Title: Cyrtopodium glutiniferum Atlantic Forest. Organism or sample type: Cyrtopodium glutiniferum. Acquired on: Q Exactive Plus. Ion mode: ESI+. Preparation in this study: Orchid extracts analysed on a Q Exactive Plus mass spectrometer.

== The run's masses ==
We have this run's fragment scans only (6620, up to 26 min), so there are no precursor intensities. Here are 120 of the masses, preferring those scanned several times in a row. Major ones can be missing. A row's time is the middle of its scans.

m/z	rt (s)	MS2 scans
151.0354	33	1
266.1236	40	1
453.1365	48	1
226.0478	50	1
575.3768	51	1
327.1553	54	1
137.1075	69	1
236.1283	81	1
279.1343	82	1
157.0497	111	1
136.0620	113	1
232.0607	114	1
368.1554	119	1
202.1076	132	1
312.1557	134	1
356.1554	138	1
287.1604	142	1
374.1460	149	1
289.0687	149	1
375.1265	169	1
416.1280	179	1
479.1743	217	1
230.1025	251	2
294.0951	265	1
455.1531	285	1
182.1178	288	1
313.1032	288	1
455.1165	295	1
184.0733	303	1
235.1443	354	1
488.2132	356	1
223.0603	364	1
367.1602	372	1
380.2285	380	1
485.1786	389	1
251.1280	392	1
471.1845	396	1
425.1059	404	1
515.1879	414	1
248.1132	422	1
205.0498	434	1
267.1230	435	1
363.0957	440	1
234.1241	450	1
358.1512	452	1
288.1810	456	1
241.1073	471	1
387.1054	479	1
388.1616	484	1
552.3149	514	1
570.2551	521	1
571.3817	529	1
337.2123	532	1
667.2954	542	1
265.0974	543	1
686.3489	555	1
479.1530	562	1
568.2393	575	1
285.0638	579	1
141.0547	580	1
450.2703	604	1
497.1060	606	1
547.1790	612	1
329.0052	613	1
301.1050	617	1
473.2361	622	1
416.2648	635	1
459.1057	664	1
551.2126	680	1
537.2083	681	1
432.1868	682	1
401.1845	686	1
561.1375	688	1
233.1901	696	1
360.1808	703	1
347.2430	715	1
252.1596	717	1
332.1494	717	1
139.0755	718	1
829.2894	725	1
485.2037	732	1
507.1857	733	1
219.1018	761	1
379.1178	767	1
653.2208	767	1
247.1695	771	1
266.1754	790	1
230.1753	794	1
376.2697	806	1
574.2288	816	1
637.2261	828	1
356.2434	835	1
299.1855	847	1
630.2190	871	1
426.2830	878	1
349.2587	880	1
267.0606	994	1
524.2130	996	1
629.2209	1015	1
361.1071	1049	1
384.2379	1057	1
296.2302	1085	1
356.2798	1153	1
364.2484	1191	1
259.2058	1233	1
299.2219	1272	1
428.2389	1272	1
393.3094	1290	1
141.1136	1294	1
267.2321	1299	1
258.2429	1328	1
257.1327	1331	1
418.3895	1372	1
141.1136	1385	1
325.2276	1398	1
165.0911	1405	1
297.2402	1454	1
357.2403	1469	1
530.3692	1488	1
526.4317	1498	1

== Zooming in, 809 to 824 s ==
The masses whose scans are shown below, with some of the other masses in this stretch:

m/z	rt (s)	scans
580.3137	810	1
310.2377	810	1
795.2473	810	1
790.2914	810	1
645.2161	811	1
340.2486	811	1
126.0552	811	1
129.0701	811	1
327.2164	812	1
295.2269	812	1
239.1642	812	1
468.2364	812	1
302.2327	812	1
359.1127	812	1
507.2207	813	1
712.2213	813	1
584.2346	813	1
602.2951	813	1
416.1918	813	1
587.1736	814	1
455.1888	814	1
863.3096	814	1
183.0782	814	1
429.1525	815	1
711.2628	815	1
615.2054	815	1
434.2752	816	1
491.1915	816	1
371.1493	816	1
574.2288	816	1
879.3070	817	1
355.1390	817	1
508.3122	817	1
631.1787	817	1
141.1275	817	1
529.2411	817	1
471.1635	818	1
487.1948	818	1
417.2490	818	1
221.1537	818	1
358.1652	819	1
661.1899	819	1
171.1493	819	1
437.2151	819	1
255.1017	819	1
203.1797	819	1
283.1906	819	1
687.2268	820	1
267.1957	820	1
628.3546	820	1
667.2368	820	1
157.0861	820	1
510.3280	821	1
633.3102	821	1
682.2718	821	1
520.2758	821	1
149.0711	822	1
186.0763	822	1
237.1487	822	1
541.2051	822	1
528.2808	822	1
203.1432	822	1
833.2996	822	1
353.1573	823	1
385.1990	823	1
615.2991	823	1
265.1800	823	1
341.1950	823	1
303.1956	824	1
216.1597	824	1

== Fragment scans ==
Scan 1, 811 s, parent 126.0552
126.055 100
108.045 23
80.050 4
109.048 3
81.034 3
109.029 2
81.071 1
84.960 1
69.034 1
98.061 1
C6H8NO2+; most likely C6H7NO2 as [M+H]+. No structure assigned. Confidence 0.99.
Assigned peaks: 126.055 = C6H8NO2+ precursor | 109.029 = C6H5O2+ (loss of NH3) | 108.045 = C6H6NO+ (loss of H2O) | 81.034 = C5H5O+ (loss of CH3NO) | 80.050 = C5H6N+ (loss of CH2O2) | 69.034 = C4H5O+ (loss of C2H3NO)
Structure candidates for C6H7NO2 [M+H]+, most likely first: 4-iminocyclohexa-1,5-diene-1,3-diol, N=C1C=CC(O)=CC1O, p=12% | 4-Aminocatechol, Nc1ccc(O)c(O)c1, p=11% | 2-aminobenzene-1,3-diol, Nc1c(O)cccc1O, p=7% | 3-aminobenzene-1,2-diol, Nc1cccc(O)c1O, p=5% | aminohydroquinone, Nc1cc(O)ccc1O, p=4% | not listed, p=61%

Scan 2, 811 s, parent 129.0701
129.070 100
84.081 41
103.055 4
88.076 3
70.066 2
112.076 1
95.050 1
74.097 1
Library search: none. No confident formula. Fragments with one fitting formula: 103.055 C8H7+.

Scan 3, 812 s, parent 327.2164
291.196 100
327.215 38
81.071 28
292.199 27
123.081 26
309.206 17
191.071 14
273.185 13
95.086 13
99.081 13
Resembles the [M+H-H2O]+ spectrum of FA 18:2;O3 (m/z 311.2217); the precursor differs by +O. That gives C18H31O5+. The link is tentative.
Assigned peaks: 327.215 = C18H31O5+ precursor | 309.206 = C18H29O4+ (loss of H2O) | 291.196 = C18H27O3+ (loss of 2 H2O) | 123.081 = C8H11O+ | 99.081 = C6H11O+ | 95.086 = C7H11+ | 81.071 = C6H9+

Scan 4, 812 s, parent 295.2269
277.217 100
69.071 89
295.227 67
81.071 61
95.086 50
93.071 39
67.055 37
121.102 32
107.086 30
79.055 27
The ion is C18H31O3+. Confidence 1.00.
Assigned peaks: 295.227 = C18H31O3+ precursor | 277.217 = C18H29O2+ (loss of H2O) | 121.102 = C9H13+ | 107.086 = C8H11+ | 95.086 = C7H11+ | 93.071 = C7H9+ | 81.071 = C6H9+ | 79.055 = C6H7+ | 69.071 = C5H9+ | 67.055 = C5H7+

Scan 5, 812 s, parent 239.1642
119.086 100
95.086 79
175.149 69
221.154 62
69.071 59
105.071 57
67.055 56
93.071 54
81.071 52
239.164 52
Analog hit: 1-methyl-4-(6-methylhept-5-en-2-yl)-2,3-dioxabicyclo[2.2.2]oct-5-ene | CC(C)=CCCC(C)C12C=CC(C)(CC1)OO2 | [M+H]+ | delta +1.9793 | +O -CH2. That gives C14H22O3 ([M+H]+). The formula is firmer than the structure.
Assigned peaks: 239.164 = C14H23O3+ precursor | 221.154 = C14H21O2+ (loss of H2O) | 175.149 = C13H19+ (loss of CH2O2 + H2O) | 119.086 = C9H11+ | 105.071 = C8H9+ | 95.086 = C7H11+ | 93.071 = C7H9+ | 81.071 = C6H9+ | 69.071 = C5H9+ | 67.055 = C5H7+

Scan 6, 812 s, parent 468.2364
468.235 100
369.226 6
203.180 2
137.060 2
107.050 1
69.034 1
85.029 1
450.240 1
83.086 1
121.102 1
Tentative composition C22H39KNO7+. This ion alone may not settle the call.

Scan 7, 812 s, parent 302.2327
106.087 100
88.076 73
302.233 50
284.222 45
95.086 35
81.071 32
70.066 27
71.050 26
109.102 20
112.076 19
The ion is C16H32NO4+. Confidence 1.00.
Assigned peaks: 302.233 = C16H32NO4+ precursor | 284.222 = C16H30NO3+ (loss of H2O) | 109.102 = C8H13+ | 95.086 = C7H11+ | 81.071 = C6H9+ | 71.050 = C4H7O+

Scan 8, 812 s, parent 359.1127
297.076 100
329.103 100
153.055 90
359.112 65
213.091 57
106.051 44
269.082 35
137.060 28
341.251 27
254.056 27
C19H19O7+; most likely C19H18O7 as [M+H]+. No structure assigned. Confidence 0.75.
Assigned peaks: 359.112 = C19H19O7+ precursor | 329.103 = C18H17O6+ (loss of CH2O) | 269.082 = C16H13O4+ (loss of C3H6O3) | 213.091 = C14H13O2+ | 153.055 = C8H9O3+ | 137.060 = C8H9O2+

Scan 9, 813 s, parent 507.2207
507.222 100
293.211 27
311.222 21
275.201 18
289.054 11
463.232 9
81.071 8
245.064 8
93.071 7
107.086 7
Tentative composition C24H36NaO10+. This ion alone may not settle the call. Confidence 0.64.
Assigned peaks: 507.222 = C24H36NaO10+ precursor | 463.232 = C23H36NaO8+ (loss of CO2) | 311.222 = C18H31O4+ | 293.211 = C18H29O3+ | 289.054 = C9H14NaO9+ | 275.201 = C18H27O2+ | 245.064 = C8H14NaO7+ | 107.086 = C8H11+ | 93.071 = C7H9+ | 81.071 = C6H9+

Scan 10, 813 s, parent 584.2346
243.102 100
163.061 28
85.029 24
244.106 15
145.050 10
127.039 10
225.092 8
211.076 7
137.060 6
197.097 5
C27H38NO13+; most likely C27H34O13 as [M+NH4]+. No structure assigned. Confidence 1.00.
Assigned peaks: 243.102 = C15H15O3+ | 225.092 = C15H13O2+ | 211.076 = C14H11O2+ | 197.097 = C14H13O+ | 163.061 = C6H11O5+ | 145.050 = C6H9O4+ | 137.060 = C8H9O2+ | 127.039 = C6H7O3+ | 85.029 = C4H5O2+

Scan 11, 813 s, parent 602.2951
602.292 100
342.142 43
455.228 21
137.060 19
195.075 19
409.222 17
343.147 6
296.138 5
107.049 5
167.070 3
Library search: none. No confident formula. Fragments with one fitting formula: 107.049 C7H7O+.

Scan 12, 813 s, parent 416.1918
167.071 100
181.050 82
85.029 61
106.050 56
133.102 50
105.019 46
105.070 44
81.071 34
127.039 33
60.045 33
The ion is C19H30NO9+. Confidence 0.97.
Assigned peaks: 181.050 = C9H9O4+ | 167.071 = C9H11O3+ | 133.102 = C10H13+ | 127.039 = C6H7O3+ | 105.070 = C8H9+ | 105.019 = C3H5O4+ | 85.029 = C4H5O2+ | 81.071 = C6H9+

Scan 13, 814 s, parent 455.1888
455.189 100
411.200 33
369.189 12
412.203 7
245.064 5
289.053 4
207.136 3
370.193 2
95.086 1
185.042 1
C20H32NaO10+; most likely C20H32O10 as [M+Na]+. No structure assigned. Confidence 0.87.
Assigned peaks: 455.189 = C20H32NaO10+ precursor | 411.200 = C19H32NaO8+ (loss of CO2) | 369.189 = C17H30NaO7+ (loss of C3H2O3) | 289.053 = C9H14NaO9+ | 245.064 = C8H14NaO7+ | 207.136 = C11H20NaO2+ | 185.042 = C6H10NaO5+ | 95.086 = C7H11+

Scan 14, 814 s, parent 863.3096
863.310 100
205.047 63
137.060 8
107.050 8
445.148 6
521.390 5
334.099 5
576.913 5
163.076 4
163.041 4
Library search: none. No confident formula. Fragments with one fitting formula: 137.060 C8H9O2+, 107.050 C7H7O+.

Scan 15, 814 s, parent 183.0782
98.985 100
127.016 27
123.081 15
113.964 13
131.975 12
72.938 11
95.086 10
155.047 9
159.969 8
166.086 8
[M+H]+ of C6H15O4P; best candidate, uncertain: Triethyl phosphate, CCOP(=O)(OCC)OCC. Confidence 0.62. Class: Organic phosphoric acids and derivatives.
Assigned peaks: 155.047 = C4H12O4P+ (loss of C2H4) | 127.016 = C2H8O4P+ (loss of C4H8) | 98.985 = H4O4P+ (loss of C6H12)
Structure candidates for C6H15O4P [M+H]+, most likely first: Triethyl phosphate, CCOP(=O)(OCC)OCC, p=62% | not listed, p=38%

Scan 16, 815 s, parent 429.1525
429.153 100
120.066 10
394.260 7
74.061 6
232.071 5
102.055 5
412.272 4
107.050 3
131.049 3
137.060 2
Tentative composition C21H26NaO8+. The call may need more than this one scan.

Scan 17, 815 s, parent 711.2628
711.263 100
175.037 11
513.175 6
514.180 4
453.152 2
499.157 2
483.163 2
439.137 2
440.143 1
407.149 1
C35H44NaO14+; most likely C35H44O14 as [M+Na]+. No structure assigned. Confidence 0.98.
Assigned peaks: 711.263 = C35H44NaO14+ precursor | 513.175 = C25H30NaO10+ | 483.163 = C24H28NaO9+ | 407.149 = C22H24NaO6+ | 175.037 = C8H8NaO3+

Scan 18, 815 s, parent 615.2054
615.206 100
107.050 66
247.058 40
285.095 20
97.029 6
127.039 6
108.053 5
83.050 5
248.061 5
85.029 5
C29H36NaO13+; most likely C29H36O13 as [M+Na]+. No structure assigned. Confidence 0.96.
Assigned peaks: 615.206 = C29H36NaO13+ precursor | 285.095 = C11H18NaO7+ | 247.058 = C11H12NaO5+ | 127.039 = C6H7O3+ | 107.050 = C7H7O+ | 97.029 = C5H5O2+ | 85.029 = C4H5O2+ | 83.050 = C5H7O+

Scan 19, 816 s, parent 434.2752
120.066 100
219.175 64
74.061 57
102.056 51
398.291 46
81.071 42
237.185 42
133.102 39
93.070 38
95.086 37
Tentative composition C21H40NO8+. The call may need more than this one scan. Confidence 0.74.
Assigned peaks: 237.185 = C15H25O2+ | 219.175 = C15H23O+ | 133.102 = C10H13+ | 95.086 = C7H11+ | 93.070 = C7H9+ | 81.071 = C6H9+

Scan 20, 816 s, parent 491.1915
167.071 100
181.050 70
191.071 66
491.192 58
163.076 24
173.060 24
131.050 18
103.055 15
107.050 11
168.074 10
The ion is C25H31O10+. Confidence 0.96.
Assigned peaks: 491.192 = C25H31O10+ precursor | 191.071 = C11H11O3+ | 181.050 = C9H9O4+ | 173.060 = C11H9O2+ | 167.071 = C9H11O3+ | 163.076 = C10H11O2+ | 131.050 = C9H7O+ | 107.050 = C7H7O+ | 103.055 = C8H7+

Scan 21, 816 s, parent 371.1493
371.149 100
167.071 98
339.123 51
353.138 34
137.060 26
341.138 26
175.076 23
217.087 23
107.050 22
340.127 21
The ion is C21H23O6+. Confidence 0.98.
Assigned peaks: 371.149 = C21H23O6+ precursor | 217.087 = C13H13O3+ | 175.076 = C11H11O2+ | 167.071 = C9H11O3+ | 137.060 = C8H9O2+ | 107.050 = C7H7O+
Structure candidates for C21H24O7 [M+H-H2O]+, most likely first: Medioresil, COc1cc(C2OCC3C(c4cc(OC)c(O)c(OC)c4)OCC23)ccc1O, p=10% | not listed, p=90%

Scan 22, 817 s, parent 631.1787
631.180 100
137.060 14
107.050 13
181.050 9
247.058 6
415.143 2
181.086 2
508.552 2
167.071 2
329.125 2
Appears at about the same time as scan 18, and the two masses fit one molecule, C29H36O13, as [M+Na]+ there and [M+K]+ here. Without that clue: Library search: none. No confident formula. Fragments with one fitting formula: 167.071 C9H11O3+, 107.050 C7H7O+.

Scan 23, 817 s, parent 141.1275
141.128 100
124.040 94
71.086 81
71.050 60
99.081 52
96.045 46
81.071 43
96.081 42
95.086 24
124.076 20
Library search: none. No confident formula. Mass differences fit C3H6 to 99.081, C2H6O to 95.086. Fragments with one fitting formula: 99.081 C6H11O+, 96.081 C6H10N+, 95.086 C7H11+, 81.071 C6H9+.

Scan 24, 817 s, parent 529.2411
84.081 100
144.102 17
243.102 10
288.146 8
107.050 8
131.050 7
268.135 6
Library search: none. No confident formula. Fragments with one fitting formula: 107.050 C7H7O+, 84.081 C5H10N+. Commonly read as 84.081 (lysine or pipecolate immonium), though other structures fit.

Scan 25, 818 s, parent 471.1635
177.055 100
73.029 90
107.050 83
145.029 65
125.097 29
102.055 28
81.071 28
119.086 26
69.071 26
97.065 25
Comes out with scan 13, and the two masses fit one molecule, C20H32O10, as [M+Na]+ there and [M+K]+ here. Without that clue: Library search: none. No confident formula. Fragments with one fitting formula: 125.097 C8H13O+, 119.086 C9H11+, 107.050 C7H7O+, 102.055 C4H8NO2+, 97.065 C6H9O+, 81.071 C6H9+, 73.029 C3H5O2+, 69.071 C5H9+.

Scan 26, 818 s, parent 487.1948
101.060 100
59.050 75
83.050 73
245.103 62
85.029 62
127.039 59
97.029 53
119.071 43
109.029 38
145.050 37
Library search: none. No confident formula. Fragments with one fitting formula: 145.050 C6H9O4+, 127.039 C6H7O3+, 119.071 C5H11O3+, 109.029 C6H5O2+, 101.060 C5H9O2+, 97.029 C5H5O2+, 85.029 C4H5O2+, 83.050 C5H7O+.

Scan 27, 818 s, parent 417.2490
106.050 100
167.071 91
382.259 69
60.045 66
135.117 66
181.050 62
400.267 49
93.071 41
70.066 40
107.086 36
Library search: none. No confident formula. Fragments with one fitting formula: 135.117 C10H15+, 107.086 C8H11+, 106.050 C3H8NO3+, 93.071 C7H9+.

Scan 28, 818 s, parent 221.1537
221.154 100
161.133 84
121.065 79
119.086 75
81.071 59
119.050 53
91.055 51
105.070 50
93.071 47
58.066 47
The ion is C14H21O2+. Confidence 1.00.
Assigned peaks: 221.154 = C14H21O2+ precursor | 161.133 = C12H17+ (loss of C2H4O2) | 121.065 = C8H9O+ | 119.086 = C9H11+ | 119.050 = C8H7O+ | 105.070 = C8H9+ | 93.071 = C7H9+ | 91.055 = C7H7+ | 81.071 = C6H9+

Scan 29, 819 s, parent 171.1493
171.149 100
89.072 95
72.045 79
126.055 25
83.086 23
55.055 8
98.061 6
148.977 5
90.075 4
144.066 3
C9H19N2O+; most likely C9H18N2O as [M+H]+. No structure assigned. Confidence 0.94.
Assigned peaks: 171.149 = C9H19N2O+ precursor | 98.061 = C5H8NO+ (loss of C4H11N) | 89.072 = C3H9N2O+ (loss of C6H10) | 83.086 = C6H11+ (loss of C3H8N2O) | 72.045 = C3H6NO+ (loss of C6H13N) | 55.055 = C4H7+
Structure candidates for C9H18N2O [M+H]+, most likely first: 3-Cyclohexyl-1,1-dimethylurea, CN(C)C(=O)NC1CCCCC1, p=20% | not listed, p=80%

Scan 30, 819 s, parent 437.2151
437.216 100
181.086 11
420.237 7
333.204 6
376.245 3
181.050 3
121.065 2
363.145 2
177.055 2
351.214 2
Tentative composition C21H34NaO8+. Confidence 0.53.
Assigned peaks: 437.216 = C21H34NaO8+ precursor | 333.204 = C18H30NaO4+ | 181.086 = C10H13O3+ | 181.050 = C9H9O4+ | 177.055 = C10H9O3+ | 121.065 = C8H9O+

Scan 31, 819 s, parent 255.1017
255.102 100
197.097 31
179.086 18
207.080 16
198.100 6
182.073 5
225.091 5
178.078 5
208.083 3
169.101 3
C16H15O3+; most likely C16H14O3 as [M+H]+. No structure assigned. Confidence 0.82.
Assigned peaks: 255.102 = C16H15O3+ precursor | 225.091 = C15H13O2+ (loss of CH2O) | 207.080 = C15H11O+ (loss of CH4O2) | 197.097 = C14H13O+ (loss of C2H2O2) | 182.073 = C13H10O+• | 179.086 = C14H11+ (loss of C2H4O3) | 178.078 = C14H10+• | 169.101 = C13H13+ (loss of C3H2O3)

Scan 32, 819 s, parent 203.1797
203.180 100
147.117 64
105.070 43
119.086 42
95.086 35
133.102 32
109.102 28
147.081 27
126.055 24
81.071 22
The ion is C15H23+. Confidence 1.00.
Assigned peaks: 203.180 = C15H23+ precursor | 147.117 = C11H15+ (loss of C4H8) | 133.102 = C10H13+ (loss of C5H10) | 119.086 = C9H11+ (loss of C6H12) | 109.102 = C8H13+ (loss of C7H10) | 105.070 = C8H9+ (loss of C7H14) | 95.086 = C7H11+ | 81.071 = C6H9+

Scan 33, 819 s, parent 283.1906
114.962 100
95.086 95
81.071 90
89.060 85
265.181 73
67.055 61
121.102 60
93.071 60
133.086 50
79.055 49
C16H27O4+; most likely C16H26O4 as [M+H]+. No structure assigned. Confidence 0.86.
Assigned peaks: 265.181 = C16H25O3+ (loss of H2O) | 121.102 = C9H13+ | 95.086 = C7H11+ | 93.071 = C7H9+ | 81.071 = C6H9+ | 79.055 = C6H7+ | 67.055 = C5H7+

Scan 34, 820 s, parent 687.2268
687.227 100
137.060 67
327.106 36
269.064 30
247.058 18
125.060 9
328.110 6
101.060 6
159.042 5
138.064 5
C32H40NaO15+; most likely C32H40O15 as [M+Na]+. No structure assigned. Confidence 0.87.
Assigned peaks: 687.227 = C32H40NaO15+ precursor | 327.106 = C13H20NaO8+ | 269.064 = C10H14NaO7+ | 247.058 = C11H12NaO5+ | 159.042 = C8H8NaO2+ | 137.060 = C8H9O2+ | 125.060 = C7H9O2+ | 101.060 = C5H9O2+

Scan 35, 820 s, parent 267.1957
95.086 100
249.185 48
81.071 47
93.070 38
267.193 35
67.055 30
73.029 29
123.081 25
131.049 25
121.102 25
The ion is C16H27O3+. Confidence 1.00.
Assigned peaks: 249.185 = C16H25O2+ (loss of H2O) | 131.049 = C9H7O+ | 123.081 = C8H11O+ | 121.102 = C9H13+ | 95.086 = C7H11+ | 93.070 = C7H9+ | 81.071 = C6H9+ | 73.029 = C3H5O2+ | 67.055 = C5H7+

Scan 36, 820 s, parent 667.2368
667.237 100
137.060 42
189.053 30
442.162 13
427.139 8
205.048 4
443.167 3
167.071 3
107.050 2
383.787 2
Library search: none. Candidate ion formulas, none certain: C33H40NaO13+, score 0.70. Top candidate: [M+Na]+ of C33H40O13. If C33H40NaO13+: assigned product ions: 205.048 C9H10NaO4+, 189.053 C9H10NaO3+, 167.071 C9H11O3+, 137.060 C8H9O2+, 107.050 C7H7O+.

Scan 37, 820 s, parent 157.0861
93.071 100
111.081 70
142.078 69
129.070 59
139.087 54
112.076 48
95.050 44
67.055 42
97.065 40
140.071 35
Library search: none. No confident formula. Mass differences fit CH2O2 to 111.081, C2H4O2 to 97.065, CH2O2 + H2O to 93.071. Fragments with one fitting formula: 112.076 C6H10NO+, 111.081 C7H11O+, 97.065 C6H9O+, 95.050 C6H7O+, 93.071 C7H9+.

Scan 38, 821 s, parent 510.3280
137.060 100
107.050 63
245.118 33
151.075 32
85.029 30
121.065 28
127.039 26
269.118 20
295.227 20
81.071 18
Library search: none. No confident formula. Fragments with one fitting formula: 127.039 C6H7O3+, 121.065 C8H9O+, 107.050 C7H7O+, 85.029 C4H5O2+, 81.071 C6H9+.

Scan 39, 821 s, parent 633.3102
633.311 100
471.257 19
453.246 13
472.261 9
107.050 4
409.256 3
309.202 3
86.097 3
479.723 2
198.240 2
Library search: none. No confident formula. Fragments with one fitting formula: 107.050 C7H7O+, 86.097 C5H12N+. Commonly read as 86.097 (leucine or isoleucine immonium), though other structures fit.

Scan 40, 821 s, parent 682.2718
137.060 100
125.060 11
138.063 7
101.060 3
Comes out with scan 34, and together they fit one molecule, C32H40O15, as [M+Na]+ there and [M+NH4]+ here. The ion is then C32H44NO15+.
Assigned peaks: 137.060 = C8H9O2+ | 125.060 = C7H9O2+

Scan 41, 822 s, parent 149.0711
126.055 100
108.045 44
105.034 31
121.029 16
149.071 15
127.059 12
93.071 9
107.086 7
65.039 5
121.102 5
Tentative composition C8H9N2O+.

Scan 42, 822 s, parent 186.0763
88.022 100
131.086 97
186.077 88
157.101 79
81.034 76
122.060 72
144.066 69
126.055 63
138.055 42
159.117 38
The ion is C8H12NO4+. Confidence 1.00.
Assigned peaks: 186.077 = C8H12NO4+ precursor | 144.066 = C6H10NO3+ (loss of C2H2O) | 138.055 = C7H8NO2+ (loss of CH4O2) | 126.055 = C6H8NO2+ (loss of C2H4O2) | 122.060 = C7H8NO+ (loss of CH2O2 + H2O) | 81.034 = C5H5O+

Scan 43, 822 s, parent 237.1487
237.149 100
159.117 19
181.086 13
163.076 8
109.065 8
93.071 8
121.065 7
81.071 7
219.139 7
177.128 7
C14H21O3+; most likely C14H20O3 as [M+H]+. No structure assigned. Confidence 0.88.
Assigned peaks: 237.149 = C14H21O3+ precursor | 219.139 = C14H19O2+ (loss of H2O) | 181.086 = C10H13O3+ (loss of C4H8) | 177.128 = C12H17O+ (loss of C2H4O2) | 163.076 = C10H11O2+ (loss of C4H10O) | 159.117 = C12H15+ (loss of C2H6O3) | 121.065 = C8H9O+ | 109.065 = C7H9O+ | 93.071 = C7H9+ | 81.071 = C6H9+

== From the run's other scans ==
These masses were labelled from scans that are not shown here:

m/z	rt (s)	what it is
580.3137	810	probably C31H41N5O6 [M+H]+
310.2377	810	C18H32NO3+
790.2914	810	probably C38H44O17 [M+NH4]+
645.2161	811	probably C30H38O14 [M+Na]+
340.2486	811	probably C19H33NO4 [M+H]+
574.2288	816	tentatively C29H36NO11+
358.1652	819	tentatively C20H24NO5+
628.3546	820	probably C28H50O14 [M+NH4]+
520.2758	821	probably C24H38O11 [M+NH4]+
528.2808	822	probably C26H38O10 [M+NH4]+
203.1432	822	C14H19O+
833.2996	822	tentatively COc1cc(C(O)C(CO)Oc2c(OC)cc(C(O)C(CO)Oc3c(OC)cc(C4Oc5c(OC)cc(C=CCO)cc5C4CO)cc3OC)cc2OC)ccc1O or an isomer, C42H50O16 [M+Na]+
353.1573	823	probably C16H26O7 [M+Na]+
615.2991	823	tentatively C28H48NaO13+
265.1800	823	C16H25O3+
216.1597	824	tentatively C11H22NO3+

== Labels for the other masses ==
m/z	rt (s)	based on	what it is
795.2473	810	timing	probably [M+Na]+ of the molecule that gives 790.2914 (C38H44O17)
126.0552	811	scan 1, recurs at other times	probably C6H7NO2 [M+H]+ (perhaps background, or a peak's tail)
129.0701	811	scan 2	unlabelled
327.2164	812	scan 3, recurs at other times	C18H31O5+ (perhaps background, or a peak's tail)
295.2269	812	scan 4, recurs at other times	C18H31O3+ (perhaps background, or a peak's tail)
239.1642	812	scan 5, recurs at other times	probably C14H22O3 [M+H]+ (perhaps background, or a peak's tail)
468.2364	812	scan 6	tentatively C22H39KNO7+
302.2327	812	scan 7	C16H32NO4+
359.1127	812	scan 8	probably C19H18O7 [M+H]+
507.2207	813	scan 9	tentatively C24H36NaO10+
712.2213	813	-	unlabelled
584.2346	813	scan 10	probably C27H34O13 [M+NH4]+
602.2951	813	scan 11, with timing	probably [M+Na]+ of the molecule that gives 580.3137 (C31H41N5O6)
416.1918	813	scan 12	C19H30NO9+
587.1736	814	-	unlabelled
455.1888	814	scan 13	probably C20H32O10 [M+Na]+
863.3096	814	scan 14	unlabelled
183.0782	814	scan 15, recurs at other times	tentatively Triethyl phosphate, C6H15O4P [M+H]+, usually a lab contaminant (perhaps background, or a peak's tail)
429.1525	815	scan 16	tentatively C21H26NaO8+
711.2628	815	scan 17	probably C35H44O14 [M+Na]+
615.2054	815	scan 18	probably C29H36O13 [M+Na]+
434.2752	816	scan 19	tentatively C21H40NO8+
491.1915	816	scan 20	C25H31O10+
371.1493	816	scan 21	C21H23O6+
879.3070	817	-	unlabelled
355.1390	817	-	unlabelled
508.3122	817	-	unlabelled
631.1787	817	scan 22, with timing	probably [M+K]+ of the molecule that gives 615.2054 (C29H36O13)
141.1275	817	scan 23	unlabelled
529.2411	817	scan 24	unlabelled
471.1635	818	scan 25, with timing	probably [M+K]+ of the molecule that gives 455.1888 (C20H32O10)
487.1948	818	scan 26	unlabelled
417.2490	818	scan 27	unlabelled
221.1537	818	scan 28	C14H21O2+
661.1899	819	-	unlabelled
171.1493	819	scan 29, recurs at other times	probably C9H18N2O [M+H]+ (perhaps background, or a peak's tail)
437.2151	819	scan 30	tentatively C21H34NaO8+
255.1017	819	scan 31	probably C16H14O3 [M+H]+
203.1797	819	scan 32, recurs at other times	C15H23+ (perhaps background, or a peak's tail)
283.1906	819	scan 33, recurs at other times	probably C16H26O4 [M+H]+ (perhaps background, or a peak's tail)
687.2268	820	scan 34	probably C32H40O15 [M+Na]+
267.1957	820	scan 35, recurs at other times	C16H27O3+ (perhaps background, or a peak's tail)
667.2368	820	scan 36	unlabelled
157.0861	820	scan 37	unlabelled
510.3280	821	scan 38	unlabelled
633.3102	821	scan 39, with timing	probably [M+Na]+ of the molecule that gives 628.3546 (C28H50O14)
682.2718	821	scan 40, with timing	probably [M+NH4]+ of the molecule that gives 687.2268 (C32H40O15)
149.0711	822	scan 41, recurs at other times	tentatively C8H9N2O+ (perhaps background, or a peak's tail)
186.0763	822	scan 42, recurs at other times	C8H12NO4+ (perhaps background, or a peak's tail)
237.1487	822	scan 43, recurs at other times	probably C14H20O3 [M+H]+ (perhaps background, or a peak's tail)
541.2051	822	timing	probably [M+K]+ of the molecule that gives 520.2758 (C24H38O11)
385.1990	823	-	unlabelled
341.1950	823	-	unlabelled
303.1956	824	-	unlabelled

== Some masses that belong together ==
- At 810 s, 2 masses probably come from one molecule, C31H41N5O6: 580.3137 [M+H]+ and 602.2951 [M+Na]+.
- At 810 s, 2 masses probably come from one molecule, C38H44O17: 790.2914 [M+NH4]+ and 795.2473 [M+Na]+.
- At 814 s, 2 masses probably come from one molecule, C20H32O10: 455.1888 [M+Na]+ and 471.1635 [M+K]+.
- At 815 s, 2 masses probably come from one molecule, C29H36O13: 615.2054 [M+Na]+ and 631.1787 [M+K]+.
- At 820 s, 2 masses probably come from one molecule, C32H40O15: 687.2268 [M+Na]+ and 682.2718 [M+NH4]+.
- At 820 s, 2 masses probably come from one molecule, C28H50O14: 628.3546 [M+NH4]+ and 633.3102 [M+Na]+.
- At 821 s, 2 masses probably come from one molecule, C24H38O11: 520.2758 [M+NH4]+ and 541.2051 [M+K]+.